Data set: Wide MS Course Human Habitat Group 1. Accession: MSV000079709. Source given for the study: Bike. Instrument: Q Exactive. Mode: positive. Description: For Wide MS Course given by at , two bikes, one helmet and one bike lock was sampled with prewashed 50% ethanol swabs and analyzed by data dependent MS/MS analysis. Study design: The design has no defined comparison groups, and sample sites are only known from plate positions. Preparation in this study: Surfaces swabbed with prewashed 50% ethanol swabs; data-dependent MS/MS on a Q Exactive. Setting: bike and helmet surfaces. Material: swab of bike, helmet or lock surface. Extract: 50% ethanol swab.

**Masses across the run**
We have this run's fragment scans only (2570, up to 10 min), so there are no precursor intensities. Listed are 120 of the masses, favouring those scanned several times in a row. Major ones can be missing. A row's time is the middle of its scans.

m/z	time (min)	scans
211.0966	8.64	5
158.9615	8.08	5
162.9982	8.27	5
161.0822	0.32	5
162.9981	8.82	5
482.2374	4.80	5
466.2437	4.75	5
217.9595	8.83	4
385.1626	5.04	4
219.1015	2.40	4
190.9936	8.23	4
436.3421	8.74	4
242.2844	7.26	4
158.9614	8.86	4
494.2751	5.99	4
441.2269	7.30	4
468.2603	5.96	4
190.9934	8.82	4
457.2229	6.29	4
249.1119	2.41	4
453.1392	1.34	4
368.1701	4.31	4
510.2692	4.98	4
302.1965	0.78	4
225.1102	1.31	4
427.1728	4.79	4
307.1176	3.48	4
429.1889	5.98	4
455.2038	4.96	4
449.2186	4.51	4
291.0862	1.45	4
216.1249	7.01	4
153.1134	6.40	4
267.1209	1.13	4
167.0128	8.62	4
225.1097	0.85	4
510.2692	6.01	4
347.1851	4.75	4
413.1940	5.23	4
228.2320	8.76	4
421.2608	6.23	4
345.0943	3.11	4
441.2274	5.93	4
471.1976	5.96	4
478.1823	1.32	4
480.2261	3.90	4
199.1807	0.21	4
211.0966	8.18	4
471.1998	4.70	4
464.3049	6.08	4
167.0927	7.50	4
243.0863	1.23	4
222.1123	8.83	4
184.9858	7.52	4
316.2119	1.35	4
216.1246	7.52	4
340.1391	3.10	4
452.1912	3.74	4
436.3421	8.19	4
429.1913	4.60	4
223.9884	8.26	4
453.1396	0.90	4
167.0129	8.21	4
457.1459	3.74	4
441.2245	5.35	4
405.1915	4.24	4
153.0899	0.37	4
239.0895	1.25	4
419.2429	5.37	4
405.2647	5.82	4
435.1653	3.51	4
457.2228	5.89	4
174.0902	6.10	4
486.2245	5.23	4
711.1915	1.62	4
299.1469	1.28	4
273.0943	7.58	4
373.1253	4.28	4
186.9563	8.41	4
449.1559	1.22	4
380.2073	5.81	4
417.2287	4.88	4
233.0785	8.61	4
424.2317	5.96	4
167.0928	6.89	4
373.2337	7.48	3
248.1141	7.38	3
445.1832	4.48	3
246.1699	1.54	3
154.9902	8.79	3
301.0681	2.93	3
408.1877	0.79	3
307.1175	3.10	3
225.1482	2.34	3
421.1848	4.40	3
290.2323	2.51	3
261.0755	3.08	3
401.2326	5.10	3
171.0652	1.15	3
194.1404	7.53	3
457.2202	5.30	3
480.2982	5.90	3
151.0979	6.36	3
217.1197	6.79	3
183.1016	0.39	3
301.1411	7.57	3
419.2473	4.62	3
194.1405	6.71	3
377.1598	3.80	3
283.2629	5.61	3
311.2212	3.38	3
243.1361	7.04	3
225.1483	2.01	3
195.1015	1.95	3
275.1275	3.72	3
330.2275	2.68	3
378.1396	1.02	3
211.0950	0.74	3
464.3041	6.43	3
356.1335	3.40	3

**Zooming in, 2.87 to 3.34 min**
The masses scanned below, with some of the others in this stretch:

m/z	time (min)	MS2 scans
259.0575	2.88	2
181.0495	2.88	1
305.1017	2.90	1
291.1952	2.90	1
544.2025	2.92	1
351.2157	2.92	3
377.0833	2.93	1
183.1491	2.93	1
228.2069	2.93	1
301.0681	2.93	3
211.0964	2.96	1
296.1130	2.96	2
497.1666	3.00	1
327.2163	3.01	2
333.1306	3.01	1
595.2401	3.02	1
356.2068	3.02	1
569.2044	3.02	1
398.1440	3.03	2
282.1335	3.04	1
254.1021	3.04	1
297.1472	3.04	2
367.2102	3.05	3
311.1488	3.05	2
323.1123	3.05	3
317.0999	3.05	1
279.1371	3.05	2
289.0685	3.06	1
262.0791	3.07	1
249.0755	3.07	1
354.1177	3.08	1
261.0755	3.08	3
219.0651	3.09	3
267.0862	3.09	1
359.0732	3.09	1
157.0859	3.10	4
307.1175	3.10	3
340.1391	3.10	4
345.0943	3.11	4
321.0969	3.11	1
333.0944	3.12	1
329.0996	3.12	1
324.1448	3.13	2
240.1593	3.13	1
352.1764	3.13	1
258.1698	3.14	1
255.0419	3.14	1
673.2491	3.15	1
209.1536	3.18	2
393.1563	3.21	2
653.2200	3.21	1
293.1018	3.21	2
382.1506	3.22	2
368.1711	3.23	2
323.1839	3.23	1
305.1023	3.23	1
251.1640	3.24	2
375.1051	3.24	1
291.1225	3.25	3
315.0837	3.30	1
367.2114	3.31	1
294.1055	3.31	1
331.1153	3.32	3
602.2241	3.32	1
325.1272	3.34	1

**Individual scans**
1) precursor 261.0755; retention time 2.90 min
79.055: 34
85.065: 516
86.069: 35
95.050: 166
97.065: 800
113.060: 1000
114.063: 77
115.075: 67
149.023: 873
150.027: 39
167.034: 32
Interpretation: Ion formula probably C14H13O5+.
Peaks: m/z 113.060 C6H9O2+ | m/z 97.065 C6H9O+ | m/z 95.050 C6H7O+

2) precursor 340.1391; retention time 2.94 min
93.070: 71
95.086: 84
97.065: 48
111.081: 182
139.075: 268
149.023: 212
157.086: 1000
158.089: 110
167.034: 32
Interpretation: Ion formula C16H22NO7+; adduct and structure open.
Peaks: m/z 157.086 C8H13O3+ | m/z 139.075 C8H11O2+ | m/z 111.081 C7H11O+ | m/z 97.065 C6H9O+ | m/z 95.086 C7H11+ | m/z 93.070 C7H9+

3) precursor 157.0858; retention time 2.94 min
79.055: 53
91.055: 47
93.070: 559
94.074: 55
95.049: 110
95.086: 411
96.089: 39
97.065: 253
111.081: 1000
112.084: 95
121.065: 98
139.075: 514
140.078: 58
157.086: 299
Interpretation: Ion formula C8H13O3+; adduct and structure open. Possibly formed in the source.
Peaks: m/z 157.086 C8H13O3+ (precursor) | m/z 139.075 C8H11O2+ (H2O lost) | m/z 121.065 C8H9O+ (2 H2O lost) | m/z 111.081 C7H11O+ (CH2O2 lost) | m/z 97.065 C6H9O+ (C2H4O2 lost) | m/z 95.086 C7H11+ (CH2O3 lost) | m/z 95.049 C6H7O+ (C2H6O2 lost) | m/z 93.070 C7H9+ (CH2O2 + H2O lost) | m/z 91.055 C7H7+ | m/z 79.055 C6H7+ (C2H6O3 lost)

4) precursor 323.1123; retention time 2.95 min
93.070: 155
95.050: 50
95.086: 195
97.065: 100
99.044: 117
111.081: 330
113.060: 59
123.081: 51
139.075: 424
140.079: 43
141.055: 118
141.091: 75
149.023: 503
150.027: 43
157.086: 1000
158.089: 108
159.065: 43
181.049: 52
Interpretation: C16H19O7+; most likely C16H18O7 as [M+H]+. No structure assigned.
Peaks: m/z 181.049 C9H9O4+ | m/z 159.065 C7H11O4+ | m/z 157.086 C8H13O3+ | m/z 141.091 C8H13O2+ | m/z 141.055 C7H9O3+ | m/z 139.075 C8H11O2+ | m/z 113.060 C6H9O2+ | m/z 111.081 C7H11O+ | m/z 99.044 C5H7O2+ | m/z 97.065 C6H9O+ | m/z 95.086 C7H11+ | m/z 95.050 C6H7O+ | m/z 93.070 C7H9+
Possible structures for C16H18O7 [M+H]+ (probability): 2-(5-carboxy-2-ethyl-4-oxopentoxy)carbonylbenzoic acid, CCC(COC(=O)c1ccccc1C(=O)O)CC(=O)CC(=O)O 11% | something else 89%

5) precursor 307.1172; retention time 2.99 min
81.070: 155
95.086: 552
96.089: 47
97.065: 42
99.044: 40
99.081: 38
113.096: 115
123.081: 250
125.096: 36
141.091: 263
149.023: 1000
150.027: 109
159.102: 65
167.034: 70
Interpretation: C16H19O6+; most likely C16H18O6 as [M+H]+. No structure assigned. Class: Benzene and substituted derivatives.
Peaks: m/z 167.034 C8H7O4+ | m/z 159.102 C8H15O3+ | m/z 141.091 C8H13O2+ | m/z 113.096 C7H13O+ | m/z 97.065 C6H9O+ | m/z 95.086 C7H11+ | m/z 81.070 C6H9+

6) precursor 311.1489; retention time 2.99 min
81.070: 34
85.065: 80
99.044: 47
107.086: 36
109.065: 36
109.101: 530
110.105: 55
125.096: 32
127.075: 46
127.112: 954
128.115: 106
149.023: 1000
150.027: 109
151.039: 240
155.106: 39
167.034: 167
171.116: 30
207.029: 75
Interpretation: C16H23O6+; most likely C16H22O6 as [M+H]+. No structure assigned. Class: Benzene and substituted derivatives.
Peaks: m/z 167.034 C8H7O4+ | m/z 151.039 C8H7O3+ | m/z 127.112 C8H15O+ | m/z 127.075 C7H11O2+ | m/z 109.101 C8H13+ | m/z 99.044 C5H7O2+ | m/z 85.065 C5H9O+

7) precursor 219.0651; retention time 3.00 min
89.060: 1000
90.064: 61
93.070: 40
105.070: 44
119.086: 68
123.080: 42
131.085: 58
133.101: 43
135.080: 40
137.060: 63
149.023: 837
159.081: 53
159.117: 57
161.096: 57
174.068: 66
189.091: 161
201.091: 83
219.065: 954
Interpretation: Ion formula C12H11O4+; adduct and structure open.

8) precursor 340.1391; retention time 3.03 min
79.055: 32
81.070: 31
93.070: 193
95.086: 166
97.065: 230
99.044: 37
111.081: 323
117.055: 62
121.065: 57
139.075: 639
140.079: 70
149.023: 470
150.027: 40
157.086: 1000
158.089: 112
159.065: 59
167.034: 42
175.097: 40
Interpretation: Elutes with scan 4, and together they fit one molecule, C16H18O7, as [M+H]+ there and [M+NH4]+ here. That would make the ion C16H22NO7+.
Peaks: m/z 175.097 C8H15O4+ | m/z 167.034 C8H7O4+ | m/z 159.065 C7H11O4+ | m/z 157.086 C8H13O3+ | m/z 139.075 C8H11O2+ | m/z 121.065 C8H9O+ | m/z 117.055 C5H9O3+ | m/z 111.081 C7H11O+ | m/z 97.065 C6H9O+ | m/z 95.086 C7H11+ | m/z 93.070 C7H9+
Possible structures for C16H18O7 [M+NH4]+ (probability): 2-(5-carboxy-2-ethyl-4-oxopentoxy)carbonylbenzoic acid, CCC(COC(=O)c1ccccc1C(=O)O)CC(=O)CC(=O)O 11% | 2-[2-(carboxymethyl)-5-oxohexoxy]carbonylbenzoic acid, CC(=O)CCC(COC(=O)c1ccccc1C(=O)O)CC(=O)O 3% | something else 86%

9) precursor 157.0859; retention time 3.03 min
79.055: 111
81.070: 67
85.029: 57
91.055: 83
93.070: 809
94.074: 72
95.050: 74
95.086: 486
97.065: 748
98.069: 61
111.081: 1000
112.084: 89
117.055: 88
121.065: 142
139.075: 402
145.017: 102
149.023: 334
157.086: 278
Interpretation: Ion formula C8H13O3+; adduct and structure open. Possibly formed in the source.
Peaks: m/z 157.086 C8H13O3+ (precursor) | m/z 139.075 C8H11O2+ (H2O lost) | m/z 121.065 C8H9O+ (2 H2O lost) | m/z 117.055 C5H9O3+ (C3H4 lost) | m/z 111.081 C7H11O+ (CH2O2 lost) | m/z 97.065 C6H9O+ (C2H4O2 lost) | m/z 95.086 C7H11+ (CH2O3 lost) | m/z 95.050 C6H7O+ (C2H6O2 lost) | m/z 93.070 C7H9+ (CH2O2 + H2O lost) | m/z 91.055 C7H7+ | m/z 85.029 C4H5O2+ (C4H8O lost) | m/z 81.070 C6H9+ (C2H4O3 lost) | m/z 79.055 C6H7+ (C2H6O3 lost)

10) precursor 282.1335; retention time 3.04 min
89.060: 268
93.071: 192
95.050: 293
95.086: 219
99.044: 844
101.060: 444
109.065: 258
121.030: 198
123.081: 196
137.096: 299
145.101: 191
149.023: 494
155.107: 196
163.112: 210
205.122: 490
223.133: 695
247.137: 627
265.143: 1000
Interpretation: By mass alone: 155.107 C9H15O2+, 145.101 C11H13+, 137.096 C9H13O+, 109.065 C7H9O+, 101.060 C5H9O2+, 99.044 C5H7O2+, 95.086 C7H11+, 95.050 C6H7O+, 89.060 C4H9O2+. Often a marker: 89.060 (polyethylene glycol unit); isomers are possible.

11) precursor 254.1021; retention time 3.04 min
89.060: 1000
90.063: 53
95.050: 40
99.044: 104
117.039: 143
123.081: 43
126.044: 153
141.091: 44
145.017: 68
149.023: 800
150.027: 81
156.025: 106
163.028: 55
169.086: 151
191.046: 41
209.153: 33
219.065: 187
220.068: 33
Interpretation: Ion formula C12H16NO5+; adduct and structure open.
Peaks: m/z 219.065 C12H11O4+ (H2O + NH3 lost) | m/z 169.086 C9H13O3+ (C3H3NO2 lost) | m/z 141.091 C8H13O2+ | m/z 99.044 C5H7O2+ | m/z 89.060 C4H9O2+

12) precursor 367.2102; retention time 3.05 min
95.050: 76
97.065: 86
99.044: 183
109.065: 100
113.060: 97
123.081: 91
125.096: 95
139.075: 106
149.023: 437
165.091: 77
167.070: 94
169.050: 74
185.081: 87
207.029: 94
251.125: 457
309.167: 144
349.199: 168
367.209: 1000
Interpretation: Probably not a sample metabolite as such: magnesium adduct ion, MgC16H36O5Cl+.

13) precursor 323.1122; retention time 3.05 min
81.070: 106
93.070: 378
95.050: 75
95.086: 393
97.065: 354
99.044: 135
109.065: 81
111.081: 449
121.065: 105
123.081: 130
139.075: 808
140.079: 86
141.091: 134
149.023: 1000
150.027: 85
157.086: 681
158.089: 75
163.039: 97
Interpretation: C16H19O7+; most likely C16H18O7 as [M+H]+. No structure assigned.
Peaks: m/z 163.039 C9H7O3+ | m/z 157.086 C8H13O3+ | m/z 141.091 C8H13O2+ | m/z 139.075 C8H11O2+ | m/z 121.065 C8H9O+ | m/z 111.081 C7H11O+ | m/z 109.065 C7H9O+ | m/z 99.044 C5H7O2+ | m/z 97.065 C6H9O+ | m/z 95.086 C7H11+ | m/z 95.050 C6H7O+ | m/z 93.070 C7H9+ | m/z 81.070 C6H9+
Possible structures for C16H18O7 [M+H]+ (probability): 2-(5-carboxy-2-ethyl-4-oxopentoxy)carbonylbenzoic acid, CCC(COC(=O)c1ccccc1C(=O)O)CC(=O)CC(=O)O 11% | something else 89%

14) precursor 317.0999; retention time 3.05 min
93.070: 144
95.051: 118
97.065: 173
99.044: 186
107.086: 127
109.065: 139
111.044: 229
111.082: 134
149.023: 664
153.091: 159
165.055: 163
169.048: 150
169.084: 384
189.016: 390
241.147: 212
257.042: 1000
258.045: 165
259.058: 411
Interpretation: By mass alone: 111.044 C6H7O2+, 109.065 C7H9O+, 107.086 C8H11+, 99.044 C5H7O2+, 97.065 C6H9O+, 93.070 C7H9+. Candidate ion formulas, none certain: C15H18NaO6+, score 0.17.

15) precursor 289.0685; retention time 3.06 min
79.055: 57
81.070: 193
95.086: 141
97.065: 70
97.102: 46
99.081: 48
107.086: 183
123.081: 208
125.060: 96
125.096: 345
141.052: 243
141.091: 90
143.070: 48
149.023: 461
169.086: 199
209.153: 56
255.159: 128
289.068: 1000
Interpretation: Ion formula probably C13H14NaO6+. Another ion of the same compound would help confirm this.
Peaks: m/z 289.068 C13H14NaO6+ (precursor) | m/z 169.086 C9H13O3+ | m/z 143.070 C7H11O3+ | m/z 141.052 C5H10NaO3+ | m/z 125.060 C7H9O2+ | m/z 107.086 C8H11+ | m/z 99.081 C6H11O+ | m/z 97.065 C6H9O+ | m/z 95.086 C7H11+ | m/z 81.070 C6H9+ | m/z 79.055 C6H7+

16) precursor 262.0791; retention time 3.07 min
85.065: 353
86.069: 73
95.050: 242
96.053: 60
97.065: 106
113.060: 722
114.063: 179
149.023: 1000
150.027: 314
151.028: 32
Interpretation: By mass alone: 113.060 C6H9O2+, 97.065 C6H9O+, 95.050 C6H7O+, 85.065 C5H9O+.

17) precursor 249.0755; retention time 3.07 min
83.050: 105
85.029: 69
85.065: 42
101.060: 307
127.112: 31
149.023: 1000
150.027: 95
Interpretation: C13H13O5+; most likely C13H12O5 as [M+H]+. No structure assigned.
Peaks: m/z 101.060 C5H9O2+ | m/z 85.065 C5H9O+ | m/z 85.029 C4H5O2+ | m/z 83.050 C5H7O+

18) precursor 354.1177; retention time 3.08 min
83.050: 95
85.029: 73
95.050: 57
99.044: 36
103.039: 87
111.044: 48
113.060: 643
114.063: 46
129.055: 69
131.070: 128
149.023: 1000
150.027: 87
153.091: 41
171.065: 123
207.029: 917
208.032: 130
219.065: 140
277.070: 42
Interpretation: Ion formula probably C16H20NO8+.
Peaks: m/z 277.070 C14H13O6+ (C2H7NO2 lost) | m/z 219.065 C12H11O4+ | m/z 207.029 C10H7O5+ | m/z 171.065 C8H11O4+ | m/z 153.091 C9H13O2+ | m/z 131.070 C6H11O3+ | m/z 129.055 C6H9O3+ | m/z 113.060 C6H9O2+ | m/z 111.044 C6H7O2+ | m/z 103.039 C4H7O3+ | m/z 95.050 C6H7O+ | m/z 85.029 C4H5O2+ | m/z 83.050 C5H7O+

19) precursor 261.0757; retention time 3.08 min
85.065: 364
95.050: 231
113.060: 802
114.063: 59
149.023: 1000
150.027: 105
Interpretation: Ion formula probably C14H13O5+.
Peaks: m/z 113.060 C6H9O2+ | m/z 95.050 C6H7O+

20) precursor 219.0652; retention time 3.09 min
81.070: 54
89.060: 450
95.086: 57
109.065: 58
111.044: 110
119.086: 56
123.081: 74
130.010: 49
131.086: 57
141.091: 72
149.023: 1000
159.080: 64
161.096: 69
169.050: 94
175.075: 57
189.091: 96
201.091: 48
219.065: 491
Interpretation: Ion formula C12H11O4+; adduct and structure open.
Peaks: m/z 219.065 C12H11O4+ (precursor) | m/z 175.075 C11H11O2+ (CO2 lost) | m/z 169.050 C8H9O4+ (C4H2 lost) | m/z 131.086 C10H11+ (C2O4 lost) | m/z 119.086 C9H11+ (C3O4 lost) | m/z 111.044 C6H7O2+

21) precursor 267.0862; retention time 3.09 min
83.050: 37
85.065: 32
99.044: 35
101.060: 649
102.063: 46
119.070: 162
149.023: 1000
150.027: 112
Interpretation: C13H15O6+; most likely C13H14O6 as [M+H]+. No structure assigned.
Peaks: m/z 119.070 C5H11O3+ | m/z 101.060 C5H9O2+
Possible structures for C13H14O6 [M+H]+ (probability): O=C(OCCO)c1ccccc1C(=O)OCC1CO1 35% | something else 65%

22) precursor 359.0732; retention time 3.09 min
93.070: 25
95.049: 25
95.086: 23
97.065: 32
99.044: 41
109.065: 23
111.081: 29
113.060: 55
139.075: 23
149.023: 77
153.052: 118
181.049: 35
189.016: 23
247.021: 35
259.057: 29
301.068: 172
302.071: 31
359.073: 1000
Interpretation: Ion formula probably C16H16NaO8+.
Peaks: m/z 359.073 C16H16NaO8+ (precursor) | m/z 301.068 C14H14NaO6+ (C2H2O2 lost) | m/z 259.057 C12H12NaO5+ | m/z 247.021 C10H8NaO6+ | m/z 189.016 C8H6NaO4+ | m/z 181.049 C9H9O4+ | m/z 153.052 C6H10NaO3+ | m/z 139.075 C8H11O2+ | m/z 113.060 C6H9O2+ | m/z 111.081 C7H11O+ | m/z 109.065 C7H9O+ | m/z 99.044 C5H7O2+ | m/z 97.065 C6H9O+ | m/z 95.086 C7H11+ | m/z 95.049 C6H7O+ | m/z 93.070 C7H9+

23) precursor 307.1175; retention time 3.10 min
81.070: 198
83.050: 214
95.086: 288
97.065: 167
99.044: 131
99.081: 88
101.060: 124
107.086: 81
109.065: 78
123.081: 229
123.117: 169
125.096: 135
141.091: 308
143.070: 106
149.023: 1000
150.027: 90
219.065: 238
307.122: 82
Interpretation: Ion formula C16H19O6+; adduct and structure open. Class: Benzene and substituted derivatives.
Peaks: m/z 219.065 C12H11O4+ (C4H8O2 lost) | m/z 143.070 C7H11O3+ | m/z 141.091 C8H13O2+ | m/z 123.117 C9H15+ | m/z 109.065 C7H9O+ | m/z 107.086 C8H11+ | m/z 101.060 C5H9O2+ | m/z 99.081 C6H11O+ | m/z 99.044 C5H7O2+ | m/z 97.065 C6H9O+ | m/z 95.086 C7H11+ | m/z 83.050 C5H7O+ | m/z 81.070 C6H9+

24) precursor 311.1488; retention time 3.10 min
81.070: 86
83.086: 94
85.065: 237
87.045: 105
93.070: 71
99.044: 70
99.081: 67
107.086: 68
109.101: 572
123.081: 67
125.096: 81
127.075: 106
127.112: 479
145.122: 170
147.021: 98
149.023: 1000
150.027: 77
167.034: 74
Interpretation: C16H23O6+; most likely C16H22O6 as [M+H]+. No structure assigned.
Peaks: m/z 167.034 C8H7O4+ | m/z 145.122 C8H17O2+ | m/z 127.112 C8H15O+ | m/z 127.075 C7H11O2+ | m/z 109.101 C8H13+ | m/z 107.086 C8H11+ | m/z 99.081 C6H11O+ | m/z 99.044 C5H7O2+ | m/z 93.070 C7H9+ | m/z 87.045 C4H7O2+ | m/z 85.065 C5H9O+ | m/z 83.086 C6H11+ | m/z 81.070 C6H9+

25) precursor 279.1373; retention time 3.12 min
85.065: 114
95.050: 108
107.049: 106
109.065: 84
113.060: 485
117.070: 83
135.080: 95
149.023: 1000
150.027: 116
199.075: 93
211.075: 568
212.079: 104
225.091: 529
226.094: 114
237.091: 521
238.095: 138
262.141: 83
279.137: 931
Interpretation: C19H19O2+; most likely C19H18O2 as [M+H]+. No structure assigned. A better scan would help confirm this.
Peaks: m/z 279.137 C19H19O2+ (precursor) | m/z 237.091 C16H13O2+ (C3H6 lost) | m/z 225.091 C15H13O2+ (C4H6 lost) | m/z 211.075 C14H11O2+ (C5H8 lost) | m/z 199.075 C13H11O2+ (C6H8 lost) | m/z 135.080 C9H11O+ | m/z 117.070 C9H9+ | m/z 113.060 C6H9O2+ | m/z 109.065 C7H9O+ | m/z 107.049 C7H7O+ | m/z 95.050 C6H7O+ | m/z 85.065 C5H9O+
Possible structures for C19H18O2 [M+H]+ (probability): Oc1ccc2cc1Oc1ccc(cc1)CCC=CC=CC2 33% | Oc1ccc2cc1-c1cc(ccc1O)CCC=CC=CC2 3% | something else 64%

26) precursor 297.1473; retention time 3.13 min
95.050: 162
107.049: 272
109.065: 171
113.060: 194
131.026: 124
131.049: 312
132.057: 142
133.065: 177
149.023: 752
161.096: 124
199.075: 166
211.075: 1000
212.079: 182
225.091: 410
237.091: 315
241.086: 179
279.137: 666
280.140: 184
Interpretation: C19H21O3+; most likely C19H20O3 as [M+H]+. No structure assigned.
Peaks: m/z 279.137 C19H19O2+ (H2O lost) | m/z 241.086 C15H13O3+ (C4H8 lost) | m/z 237.091 C16H13O2+ (C3H8O lost) | m/z 225.091 C15H13O2+ (C4H8O lost) | m/z 211.075 C14H11O2+ (C5H10O lost) | m/z 199.075 C13H11O2+ (C6H10O lost) | m/z 161.096 C11H13O+ | m/z 133.065 C9H9O+ | m/z 132.057 C9H8O+• | m/z 131.049 C9H7O+ | m/z 113.060 C6H9O2+ | m/z 109.065 C7H9O+ | m/z 107.049 C7H7O+ | m/z 95.050 C6H7O+
Possible structures for C19H20O3 [M+H]+ (probability): Acerogenin L, O=C1CCCCc2ccc(cc2)Oc2cc(ccc2O)CC1 6% | Oc1ccc2cc1Oc1ccc(cc1)CCC(O)CCC=C2 (in silico) 4% | something else 90%

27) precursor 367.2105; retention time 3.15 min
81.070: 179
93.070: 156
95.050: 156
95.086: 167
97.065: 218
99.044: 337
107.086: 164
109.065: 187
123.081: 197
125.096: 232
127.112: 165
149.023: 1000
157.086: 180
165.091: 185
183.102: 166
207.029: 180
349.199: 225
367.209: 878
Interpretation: Mass differences fit H2O to 349.199. Candidate ion formulas, none certain: C20H31O6+, score 0.89. Under C20H31O6+: fragment formulas: 183.102 C10H15O3+, 165.091 C10H13O2+, 157.086 C8H13O3+, 127.112 C8H15O+, 109.065 C7H9O+, 107.086 C8H11+, 99.044 C5H7O2+, 97.065 C6H9O+, 95.086 C7H11+, 95.050 C6H7O+, 93.070 C7H9+, 81.070 C6H9+.

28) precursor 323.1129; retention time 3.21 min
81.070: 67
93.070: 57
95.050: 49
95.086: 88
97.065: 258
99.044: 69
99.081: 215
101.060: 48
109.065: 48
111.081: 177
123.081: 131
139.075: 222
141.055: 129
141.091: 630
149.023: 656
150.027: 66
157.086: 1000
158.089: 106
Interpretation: C16H19O7+; most likely C16H18O7 as [M+H]+. No structure assigned.
Peaks: m/z 157.086 C8H13O3+ | m/z 141.091 C8H13O2+ | m/z 141.055 C7H9O3+ | m/z 139.075 C8H11O2+ | m/z 111.081 C7H11O+ | m/z 109.065 C7H9O+ | m/z 101.060 C5H9O2+ | m/z 99.081 C6H11O+ | m/z 99.044 C5H7O2+ | m/z 97.065 C6H9O+ | m/z 95.086 C7H11+ | m/z 95.050 C6H7O+ | m/z 93.070 C7H9+ | m/z 81.070 C6H9+
Possible structures for C16H18O7 [M+H]+ (probability): 2-(5-carboxy-2-ethyl-4-oxopentoxy)carbonylbenzoic acid, CCC(COC(=O)c1ccccc1C(=O)O)CC(=O)CC(=O)O 11% | something else 89%

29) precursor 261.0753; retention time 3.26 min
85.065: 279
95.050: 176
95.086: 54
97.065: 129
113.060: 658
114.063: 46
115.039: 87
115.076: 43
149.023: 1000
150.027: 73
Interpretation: Ion formula probably C14H13O5+.
Peaks: m/z 115.039 C5H7O3+ | m/z 113.060 C6H9O2+ | m/z 97.065 C6H9O+ | m/z 95.050 C6H7O+

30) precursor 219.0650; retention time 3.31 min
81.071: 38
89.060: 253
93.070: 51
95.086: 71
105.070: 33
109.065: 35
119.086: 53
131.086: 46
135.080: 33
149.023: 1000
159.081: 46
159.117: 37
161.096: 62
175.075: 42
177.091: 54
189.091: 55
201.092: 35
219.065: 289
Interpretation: Ion formula C12H11O4+; adduct and structure open.
Peaks: m/z 219.065 C12H11O4+ (precursor) | m/z 175.075 C11H11O2+ (CO2 lost) | m/z 131.086 C10H11+ (C2O4 lost) | m/z 119.086 C9H11+ (C3O4 lost)

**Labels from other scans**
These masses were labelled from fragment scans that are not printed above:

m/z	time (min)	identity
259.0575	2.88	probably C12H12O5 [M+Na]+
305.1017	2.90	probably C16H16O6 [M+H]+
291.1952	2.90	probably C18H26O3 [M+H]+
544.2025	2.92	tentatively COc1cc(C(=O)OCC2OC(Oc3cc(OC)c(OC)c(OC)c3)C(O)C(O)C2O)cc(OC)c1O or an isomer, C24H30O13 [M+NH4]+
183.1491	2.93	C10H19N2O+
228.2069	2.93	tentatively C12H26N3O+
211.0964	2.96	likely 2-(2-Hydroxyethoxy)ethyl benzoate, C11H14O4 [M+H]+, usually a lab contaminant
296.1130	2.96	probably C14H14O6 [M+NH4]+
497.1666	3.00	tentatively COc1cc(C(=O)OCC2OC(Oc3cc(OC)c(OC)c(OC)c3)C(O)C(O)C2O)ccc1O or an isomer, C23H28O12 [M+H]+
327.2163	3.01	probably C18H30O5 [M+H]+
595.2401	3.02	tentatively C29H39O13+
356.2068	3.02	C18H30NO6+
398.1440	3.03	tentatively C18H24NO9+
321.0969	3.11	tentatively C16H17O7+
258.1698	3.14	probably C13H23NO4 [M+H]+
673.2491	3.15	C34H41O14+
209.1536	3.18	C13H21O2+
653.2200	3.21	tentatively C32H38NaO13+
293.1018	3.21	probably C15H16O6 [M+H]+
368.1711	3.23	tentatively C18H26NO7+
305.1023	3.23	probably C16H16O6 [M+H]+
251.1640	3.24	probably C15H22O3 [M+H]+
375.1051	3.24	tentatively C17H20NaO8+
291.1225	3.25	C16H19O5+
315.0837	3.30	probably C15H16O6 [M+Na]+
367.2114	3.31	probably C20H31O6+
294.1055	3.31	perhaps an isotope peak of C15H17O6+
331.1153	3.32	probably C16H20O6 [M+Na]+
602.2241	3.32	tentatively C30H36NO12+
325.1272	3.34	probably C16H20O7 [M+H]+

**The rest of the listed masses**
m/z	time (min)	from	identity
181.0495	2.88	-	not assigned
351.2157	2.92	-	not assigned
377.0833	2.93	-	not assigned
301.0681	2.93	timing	probably [M+Na]+ of the molecule that gives 296.1130 (C14H14O6)
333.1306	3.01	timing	probably [M+Na]+ of the molecule that gives 311.1488 (C16H22O6)
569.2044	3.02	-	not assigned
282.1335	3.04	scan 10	not assigned
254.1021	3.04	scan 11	C12H16NO5+
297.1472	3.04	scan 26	probably C19H20O3 [M+H]+
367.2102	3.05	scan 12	probably a magnesium adduct ion
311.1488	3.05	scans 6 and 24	probably C16H22O6 [M+H]+
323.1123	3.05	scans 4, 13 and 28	probably C16H18O7 [M+H]+
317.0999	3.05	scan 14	not assigned
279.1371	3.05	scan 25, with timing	probably [M+H-H2O]+ of the molecule that gives 297.1472 (C19H20O3)
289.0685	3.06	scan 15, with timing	probably [M+Na]+ of the molecule that gives 267.0862 (C13H14O6)
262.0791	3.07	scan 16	not assigned
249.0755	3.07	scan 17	probably C13H12O5 [M+H]+
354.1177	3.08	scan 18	tentatively C16H20NO8+
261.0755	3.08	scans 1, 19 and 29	tentatively C14H13O5+
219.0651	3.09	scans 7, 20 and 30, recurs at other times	probably C12H11O4+ (perhaps background, or a peak's tail)
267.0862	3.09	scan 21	probably C13H14O6 [M+H]+
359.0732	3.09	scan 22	tentatively C16H16NaO8+
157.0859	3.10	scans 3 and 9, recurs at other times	C8H13O3+ (perhaps background, or a peak's tail)
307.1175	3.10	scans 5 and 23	probably C16H18O6 [M+H]+
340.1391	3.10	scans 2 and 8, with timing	probably [M+NH4]+ of the molecule that gives 323.1123 (C16H18O7)
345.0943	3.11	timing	probably [M+Na]+ of the molecule that gives 323.1123 (C16H18O7)
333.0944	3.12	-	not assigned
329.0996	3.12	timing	probably [M+Na]+ of the molecule that gives 307.1175 (C16H18O6)
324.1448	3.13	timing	probably [M+NH4]+ of the molecule that gives 307.1175 (C16H18O6)
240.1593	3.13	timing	probably [M+H-H2O]+ of the molecule that gives 258.1698 (C13H23NO4)
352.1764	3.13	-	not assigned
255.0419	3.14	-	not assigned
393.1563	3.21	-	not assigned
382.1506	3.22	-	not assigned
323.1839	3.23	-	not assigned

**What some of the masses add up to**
- At 2.96 min, 2 masses probably come from one molecule, C14H14O6: 296.1130 [M+NH4]+ and 301.0681 [M+Na]+.
- At 3.04 min, 2 masses probably come from one molecule, C19H20O3: 297.1472 [M+H]+ and 279.1371 [M+H-H2O]+.
- At 3.05 min, 2 masses probably come from one molecule, C16H22O6: 311.1488 [M+H]+ and 333.1306 [M+Na]+.
- At 3.05 min, 3 masses probably come from one molecule, C16H18O7: 323.1123 [M+H]+, 345.0943 [M+Na]+ and 340.1391 [M+NH4]+.
- At 3.09 min, 2 masses probably come from one molecule, C13H14O6: 267.0862 [M+H]+ and 289.0685 [M+Na]+.
- At 3.10 min, 3 masses probably come from one molecule, C16H18O6: 307.1175 [M+H]+, 329.0996 [M+Na]+ and 324.1448 [M+NH4]+.
- At 3.14 min, 2 masses probably come from one molecule, C13H23NO4: 258.1698 [M+H]+ and 240.1593 [M+H-H2O]+.